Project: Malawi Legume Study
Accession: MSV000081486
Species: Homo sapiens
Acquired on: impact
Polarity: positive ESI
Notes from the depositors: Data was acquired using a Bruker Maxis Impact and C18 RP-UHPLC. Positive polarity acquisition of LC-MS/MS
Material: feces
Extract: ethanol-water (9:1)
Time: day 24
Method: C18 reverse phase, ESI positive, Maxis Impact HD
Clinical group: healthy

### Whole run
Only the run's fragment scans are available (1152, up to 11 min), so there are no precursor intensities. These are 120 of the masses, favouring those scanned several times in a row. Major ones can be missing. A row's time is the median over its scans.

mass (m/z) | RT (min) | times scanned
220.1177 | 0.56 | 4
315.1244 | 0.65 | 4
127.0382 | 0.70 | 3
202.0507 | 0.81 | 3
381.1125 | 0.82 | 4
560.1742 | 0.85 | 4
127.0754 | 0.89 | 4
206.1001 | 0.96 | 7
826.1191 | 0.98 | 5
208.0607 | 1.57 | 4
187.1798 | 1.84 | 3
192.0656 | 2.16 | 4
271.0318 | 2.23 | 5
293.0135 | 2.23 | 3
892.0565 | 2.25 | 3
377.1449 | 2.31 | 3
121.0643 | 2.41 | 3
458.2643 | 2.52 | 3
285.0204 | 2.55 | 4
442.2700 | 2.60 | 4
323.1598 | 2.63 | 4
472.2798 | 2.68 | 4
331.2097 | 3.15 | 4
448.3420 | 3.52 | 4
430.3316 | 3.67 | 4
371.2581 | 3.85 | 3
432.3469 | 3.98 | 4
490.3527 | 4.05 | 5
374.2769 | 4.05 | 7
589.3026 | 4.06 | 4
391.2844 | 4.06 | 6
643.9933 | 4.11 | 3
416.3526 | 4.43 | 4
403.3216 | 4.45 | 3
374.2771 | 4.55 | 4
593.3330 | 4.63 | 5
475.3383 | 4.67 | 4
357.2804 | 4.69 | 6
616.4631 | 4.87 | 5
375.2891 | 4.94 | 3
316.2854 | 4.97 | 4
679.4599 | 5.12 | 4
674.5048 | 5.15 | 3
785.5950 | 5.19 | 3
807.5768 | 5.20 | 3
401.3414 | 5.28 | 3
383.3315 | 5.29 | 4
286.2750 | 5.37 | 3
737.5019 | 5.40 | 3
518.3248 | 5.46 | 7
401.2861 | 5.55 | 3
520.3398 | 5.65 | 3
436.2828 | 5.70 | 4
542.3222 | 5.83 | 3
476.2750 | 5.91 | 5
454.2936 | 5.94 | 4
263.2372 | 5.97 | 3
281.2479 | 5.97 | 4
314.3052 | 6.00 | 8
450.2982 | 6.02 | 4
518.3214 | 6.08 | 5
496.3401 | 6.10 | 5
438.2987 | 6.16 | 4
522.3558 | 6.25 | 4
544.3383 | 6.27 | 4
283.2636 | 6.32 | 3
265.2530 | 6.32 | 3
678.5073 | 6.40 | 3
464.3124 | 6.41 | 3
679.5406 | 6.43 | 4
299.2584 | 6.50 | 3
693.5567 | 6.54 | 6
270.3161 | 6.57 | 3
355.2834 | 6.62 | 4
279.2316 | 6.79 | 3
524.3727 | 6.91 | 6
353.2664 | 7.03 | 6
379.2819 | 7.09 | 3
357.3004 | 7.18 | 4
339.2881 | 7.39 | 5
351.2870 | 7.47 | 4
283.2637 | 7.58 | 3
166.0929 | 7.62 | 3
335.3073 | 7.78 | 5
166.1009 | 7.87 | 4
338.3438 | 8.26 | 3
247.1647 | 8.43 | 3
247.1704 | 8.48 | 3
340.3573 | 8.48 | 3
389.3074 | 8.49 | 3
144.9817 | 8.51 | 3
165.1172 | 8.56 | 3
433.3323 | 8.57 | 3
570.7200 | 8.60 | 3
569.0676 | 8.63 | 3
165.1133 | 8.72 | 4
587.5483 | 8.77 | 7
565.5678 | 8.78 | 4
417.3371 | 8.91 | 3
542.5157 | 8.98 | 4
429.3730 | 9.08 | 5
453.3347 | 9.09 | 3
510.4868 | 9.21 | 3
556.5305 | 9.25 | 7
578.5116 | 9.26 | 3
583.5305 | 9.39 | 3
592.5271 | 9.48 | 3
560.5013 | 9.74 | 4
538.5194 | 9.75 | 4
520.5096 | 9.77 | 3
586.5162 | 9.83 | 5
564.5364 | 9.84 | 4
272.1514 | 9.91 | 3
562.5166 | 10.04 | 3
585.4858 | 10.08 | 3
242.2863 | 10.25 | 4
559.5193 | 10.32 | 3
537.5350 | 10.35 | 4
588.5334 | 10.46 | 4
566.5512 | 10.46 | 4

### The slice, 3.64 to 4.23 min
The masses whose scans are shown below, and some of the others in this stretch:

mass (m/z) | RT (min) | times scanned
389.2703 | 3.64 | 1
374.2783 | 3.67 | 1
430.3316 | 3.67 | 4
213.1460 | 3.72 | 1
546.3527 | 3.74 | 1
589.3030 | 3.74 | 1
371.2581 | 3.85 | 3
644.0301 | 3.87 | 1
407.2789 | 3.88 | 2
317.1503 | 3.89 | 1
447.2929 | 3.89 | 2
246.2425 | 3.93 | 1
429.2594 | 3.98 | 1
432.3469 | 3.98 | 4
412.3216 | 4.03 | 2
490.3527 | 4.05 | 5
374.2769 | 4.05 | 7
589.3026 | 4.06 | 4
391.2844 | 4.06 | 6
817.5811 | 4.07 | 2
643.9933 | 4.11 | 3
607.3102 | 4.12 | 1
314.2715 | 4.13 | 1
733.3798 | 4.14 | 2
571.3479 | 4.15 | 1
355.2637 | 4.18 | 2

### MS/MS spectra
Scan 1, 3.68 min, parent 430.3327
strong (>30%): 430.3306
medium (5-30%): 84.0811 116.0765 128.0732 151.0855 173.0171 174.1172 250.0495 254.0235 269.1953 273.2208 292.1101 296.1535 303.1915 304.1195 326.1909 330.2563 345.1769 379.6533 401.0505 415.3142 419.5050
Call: Ion formula probably C27H44NO3+. A better scan would help confirm this.

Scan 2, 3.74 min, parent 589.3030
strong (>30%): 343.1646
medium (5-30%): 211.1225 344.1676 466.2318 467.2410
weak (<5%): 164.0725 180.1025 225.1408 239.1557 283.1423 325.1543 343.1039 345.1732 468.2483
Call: [M+H]+ of C33H40N4O6; best candidate, uncertain: C=CC1=C(C)C(CC2=NC(=Cc3[nH]c(CC4NC(=O)C(C)=C4CC)c(C)c3CCC(=O)O)C(CCC(=O)O)=C2C)NC1=O. (p = 0.55).
Ranked candidates for C33H40N4O6 [M+H]+:
- C=CC1=C(C)C(CC2=NC(=Cc3[nH]c(CC4NC(=O)C(C)=C4CC)c(C)c3CCC(=O)O)C(CCC(=O)O)=C2C)NC1=O (0.55)
- not listed (0.45)
Fragment ions:
- 211.1225: C14H15N2+
- 343.1646: C19H23N2O4+
- 466.2318: C26H32N3O5+ (loss of C7H9NO)

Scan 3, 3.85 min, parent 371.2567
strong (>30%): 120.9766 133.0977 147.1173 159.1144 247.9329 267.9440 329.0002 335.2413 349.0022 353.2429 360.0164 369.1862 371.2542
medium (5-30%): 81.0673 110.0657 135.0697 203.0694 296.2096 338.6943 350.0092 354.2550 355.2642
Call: By mass alone: 147.1173 C11H15+.

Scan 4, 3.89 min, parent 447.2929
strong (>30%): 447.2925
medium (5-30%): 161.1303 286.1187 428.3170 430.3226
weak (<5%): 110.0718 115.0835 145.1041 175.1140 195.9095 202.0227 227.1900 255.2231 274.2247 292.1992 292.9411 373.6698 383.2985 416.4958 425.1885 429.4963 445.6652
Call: Ion formula probably C21H44NaO8+. This ion alone may not settle the call.

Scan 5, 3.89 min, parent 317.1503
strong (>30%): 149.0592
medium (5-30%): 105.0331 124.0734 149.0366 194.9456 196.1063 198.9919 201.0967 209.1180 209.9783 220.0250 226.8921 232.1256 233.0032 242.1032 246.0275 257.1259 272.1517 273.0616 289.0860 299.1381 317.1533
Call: C17H21N2O4+; most likely C17H20N2O4 as [M+H]+. No structure assigned. (p = 0.80).
Fragment ions:
- 105.0331: C7H5O+
- 149.0592: C9H9O2+ (loss of C8H12N2O2)
- 209.1180: C12H17O3+ (loss of C5H4N2O)
- 299.1381: C17H19N2O3+ (loss of H2O)

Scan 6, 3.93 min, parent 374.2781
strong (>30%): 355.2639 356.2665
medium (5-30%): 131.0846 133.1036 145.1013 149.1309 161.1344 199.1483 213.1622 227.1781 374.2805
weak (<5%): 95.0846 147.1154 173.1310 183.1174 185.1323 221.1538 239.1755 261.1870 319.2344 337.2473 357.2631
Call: By mass alone: 145.1013 C11H13+, 131.0846 C10H11+.

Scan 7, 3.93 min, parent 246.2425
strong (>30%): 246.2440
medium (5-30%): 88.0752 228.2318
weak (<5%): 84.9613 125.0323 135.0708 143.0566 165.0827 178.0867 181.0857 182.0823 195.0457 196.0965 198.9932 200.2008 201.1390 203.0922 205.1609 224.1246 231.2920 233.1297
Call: Losses from the precursor: H2O to 228.2318, C2H6O to 200.2008. By mass alone: 88.0752 C4H10NO+.

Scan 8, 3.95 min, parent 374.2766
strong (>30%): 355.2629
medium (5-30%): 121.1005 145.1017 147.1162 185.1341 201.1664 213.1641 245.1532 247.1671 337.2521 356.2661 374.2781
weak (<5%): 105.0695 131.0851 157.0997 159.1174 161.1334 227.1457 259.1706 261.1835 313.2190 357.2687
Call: By mass alone: 147.1162 C11H15+, 145.1017 C11H13+, 121.1005 C9H13+.

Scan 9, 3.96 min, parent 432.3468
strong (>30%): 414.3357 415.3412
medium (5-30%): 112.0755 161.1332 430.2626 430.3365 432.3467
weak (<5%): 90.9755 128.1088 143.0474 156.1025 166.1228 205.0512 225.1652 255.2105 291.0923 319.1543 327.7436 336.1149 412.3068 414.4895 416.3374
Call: Ion formula C27H46NO3+; adduct and structure open. A better scan would help confirm this. (p = 0.97).
Fragment ions:
- 112.0755: C6H10NO+
- 161.1332: C12H17+
- 255.2105: C19H27+ (loss of C8H19NO3)
- 414.3357: C27H44NO2+ (loss of H2O)
- 432.3467: precursor

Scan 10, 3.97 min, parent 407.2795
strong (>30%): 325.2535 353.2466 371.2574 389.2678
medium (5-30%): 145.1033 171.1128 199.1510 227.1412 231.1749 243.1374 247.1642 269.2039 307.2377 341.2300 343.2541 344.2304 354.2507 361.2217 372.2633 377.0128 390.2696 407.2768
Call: Ion formula C24H39O5+; adduct and structure open. A better scan would help confirm this. (p = 0.97).
Fragment ions:
- 231.1749: C16H23O+ (loss of C8H16O4)
- 325.2535: C23H33O+
- 353.2466: C24H33O2+ (loss of 3 H2O)
- 371.2574: C24H35O3+ (loss of 2 H2O)
- 389.2678: C24H37O4+ (loss of H2O)
- 407.2768: precursor

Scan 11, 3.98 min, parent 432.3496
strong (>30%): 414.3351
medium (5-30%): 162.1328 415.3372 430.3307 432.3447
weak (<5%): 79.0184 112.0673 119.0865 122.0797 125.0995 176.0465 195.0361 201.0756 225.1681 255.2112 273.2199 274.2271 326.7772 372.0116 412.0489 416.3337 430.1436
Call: Ion formula C27H46NO3+; adduct and structure open. A better scan would help confirm this. (p = 0.97).
Fragment ions:
- 414.3351: C27H44NO2+ (loss of H2O)
- 432.3447: precursor

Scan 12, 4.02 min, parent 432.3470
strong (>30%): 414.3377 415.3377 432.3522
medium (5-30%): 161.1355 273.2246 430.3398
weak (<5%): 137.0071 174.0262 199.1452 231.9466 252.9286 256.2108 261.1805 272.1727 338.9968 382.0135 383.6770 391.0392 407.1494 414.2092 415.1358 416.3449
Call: Ion formula C27H46NO3+; adduct and structure open. A better scan would help confirm this. (p = 0.97).
Fragment ions:
- 414.3377: C27H44NO2+ (loss of H2O)

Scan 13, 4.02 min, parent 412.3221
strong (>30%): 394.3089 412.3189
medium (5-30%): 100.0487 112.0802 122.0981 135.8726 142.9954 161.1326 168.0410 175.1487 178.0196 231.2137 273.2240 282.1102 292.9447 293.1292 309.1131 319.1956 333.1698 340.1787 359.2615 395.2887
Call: Ion formula probably C27H42NO2+.

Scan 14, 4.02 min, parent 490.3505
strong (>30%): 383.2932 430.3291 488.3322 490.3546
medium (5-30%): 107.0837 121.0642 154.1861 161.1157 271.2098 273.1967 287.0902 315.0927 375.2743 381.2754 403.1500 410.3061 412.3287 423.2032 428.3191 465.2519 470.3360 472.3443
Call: Ion formula probably C29H48NO5+. A better scan would help confirm this.

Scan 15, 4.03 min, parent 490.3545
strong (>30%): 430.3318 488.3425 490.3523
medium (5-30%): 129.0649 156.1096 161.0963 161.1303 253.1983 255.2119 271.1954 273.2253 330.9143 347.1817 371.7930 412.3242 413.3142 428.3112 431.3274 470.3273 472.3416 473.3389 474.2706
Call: Ion formula C29H48NO5+; adduct and structure open. A better scan would help confirm this.

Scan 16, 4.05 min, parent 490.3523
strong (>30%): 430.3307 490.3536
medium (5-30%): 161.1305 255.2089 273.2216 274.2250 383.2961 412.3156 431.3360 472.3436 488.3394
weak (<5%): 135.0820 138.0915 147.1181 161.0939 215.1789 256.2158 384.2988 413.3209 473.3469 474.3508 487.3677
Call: Ion formula C29H48NO5+; adduct and structure open. A better scan would help confirm this.

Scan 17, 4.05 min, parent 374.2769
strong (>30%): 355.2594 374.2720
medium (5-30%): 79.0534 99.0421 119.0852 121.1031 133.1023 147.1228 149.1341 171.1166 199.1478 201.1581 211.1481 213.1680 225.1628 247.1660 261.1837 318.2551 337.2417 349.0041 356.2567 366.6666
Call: By mass alone: 171.1166 C13H15+, 119.0852 C9H11+, 79.0534 C6H7+.

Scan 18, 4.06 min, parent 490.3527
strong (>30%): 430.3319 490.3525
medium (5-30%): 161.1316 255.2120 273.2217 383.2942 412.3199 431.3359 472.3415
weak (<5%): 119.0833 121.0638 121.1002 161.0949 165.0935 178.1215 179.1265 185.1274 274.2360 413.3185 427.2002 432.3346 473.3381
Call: C29H48NO5+; most likely C29H47NO5 as [M+H]+. No structure assigned. (p = 0.89). Likely class: Steroids and steroid derivatives. A better scan would help confirm this.
Fragment ions:
- 121.0638: C8H9O+
- 121.1002: C9H13+
- 161.0949: C11H13O+
- 161.1316: C12H17+
- 178.1215: C11H16NO+
- 273.2217: C19H29O+
- 383.2942: C26H39O2+ (loss of C3H9NO3)
- 412.3199: C27H42NO2+ (loss of C2H6O3)
- 430.3319: C27H44NO3+ (loss of C2H4O2)
- 472.3415: C29H46NO4+ (loss of H2O)
- 490.3525: precursor

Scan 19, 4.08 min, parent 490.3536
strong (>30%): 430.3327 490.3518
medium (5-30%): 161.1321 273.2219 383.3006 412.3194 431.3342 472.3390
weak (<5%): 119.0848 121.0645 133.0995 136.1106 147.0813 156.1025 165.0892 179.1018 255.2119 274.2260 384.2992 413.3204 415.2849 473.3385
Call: Ion formula C29H48NO5+; adduct and structure open. A better scan would help confirm this. (p = 0.93).
Fragment ions:
- 121.0645: C8H9O+
- 156.1025: C8H14NO2+
- 161.1321: C12H17+
- 273.2219: C19H29O+
- 412.3194: C27H42NO2+ (loss of C2H6O3)
- 415.2849: C26H39O4+ (loss of C3H9NO)
- 430.3327: C27H44NO3+ (loss of C2H4O2)
- 490.3518: precursor

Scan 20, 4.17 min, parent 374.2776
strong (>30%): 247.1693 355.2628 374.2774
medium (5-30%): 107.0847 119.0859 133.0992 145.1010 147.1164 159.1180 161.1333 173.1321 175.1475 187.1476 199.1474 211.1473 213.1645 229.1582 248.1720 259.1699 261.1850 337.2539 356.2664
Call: By mass alone: 173.1321 C13H17+, 147.1164 C11H15+, 145.1010 C11H13+, 119.0859 C9H11+, 107.0847 C8H11+.

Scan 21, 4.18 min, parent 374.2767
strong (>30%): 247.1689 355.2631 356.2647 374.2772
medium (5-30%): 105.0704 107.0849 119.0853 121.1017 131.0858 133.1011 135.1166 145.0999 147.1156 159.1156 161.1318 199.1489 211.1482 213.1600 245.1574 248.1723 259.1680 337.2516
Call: By mass alone: 161.1318 C12H17+, 135.1166 C10H15+, 133.1011 C10H13+, 131.0858 C10H11+, 121.1017 C9H13+, 119.0853 C9H11+, 107.0849 C8H11+, 105.0704 C8H9+.

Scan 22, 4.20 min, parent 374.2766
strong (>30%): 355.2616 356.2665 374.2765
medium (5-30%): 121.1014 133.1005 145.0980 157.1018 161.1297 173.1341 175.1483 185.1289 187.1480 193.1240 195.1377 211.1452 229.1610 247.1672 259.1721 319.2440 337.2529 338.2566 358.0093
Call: By mass alone: 133.1005 C10H13+, 121.1014 C9H13+.

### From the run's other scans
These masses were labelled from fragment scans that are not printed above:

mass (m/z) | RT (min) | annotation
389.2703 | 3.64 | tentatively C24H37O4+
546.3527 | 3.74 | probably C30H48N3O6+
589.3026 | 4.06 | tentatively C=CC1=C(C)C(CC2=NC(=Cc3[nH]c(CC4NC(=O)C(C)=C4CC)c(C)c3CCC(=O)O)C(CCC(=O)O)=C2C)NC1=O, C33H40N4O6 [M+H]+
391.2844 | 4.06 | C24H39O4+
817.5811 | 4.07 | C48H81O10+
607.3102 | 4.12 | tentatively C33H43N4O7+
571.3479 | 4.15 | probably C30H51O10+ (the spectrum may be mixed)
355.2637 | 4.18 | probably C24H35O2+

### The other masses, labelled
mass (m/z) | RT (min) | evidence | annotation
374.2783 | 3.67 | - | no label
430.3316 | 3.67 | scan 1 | tentatively C27H44NO3+
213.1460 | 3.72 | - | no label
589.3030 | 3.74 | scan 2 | tentatively C=CC1=C(C)C(CC2=NC(=Cc3[nH]c(CC4NC(=O)C(C)=C4CC)c(C)c3CCC(=O)O)C(CCC(=O)O)=C2C)NC1=O, C33H40N4O6 [M+H]+
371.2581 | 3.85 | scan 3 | no label
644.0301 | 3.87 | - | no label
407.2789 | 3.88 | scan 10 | probably C24H39O5+
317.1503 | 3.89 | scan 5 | probably C17H20N2O4 [M+H]+
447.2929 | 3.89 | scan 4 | tentatively C21H44NaO8+
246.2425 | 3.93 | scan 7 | no label
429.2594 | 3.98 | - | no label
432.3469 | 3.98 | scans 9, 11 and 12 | probably C27H46NO3+
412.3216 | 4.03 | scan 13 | tentatively C27H42NO2+
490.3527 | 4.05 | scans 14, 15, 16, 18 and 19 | probably C29H47NO5 [M+H]+
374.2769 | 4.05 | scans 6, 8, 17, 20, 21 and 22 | no label
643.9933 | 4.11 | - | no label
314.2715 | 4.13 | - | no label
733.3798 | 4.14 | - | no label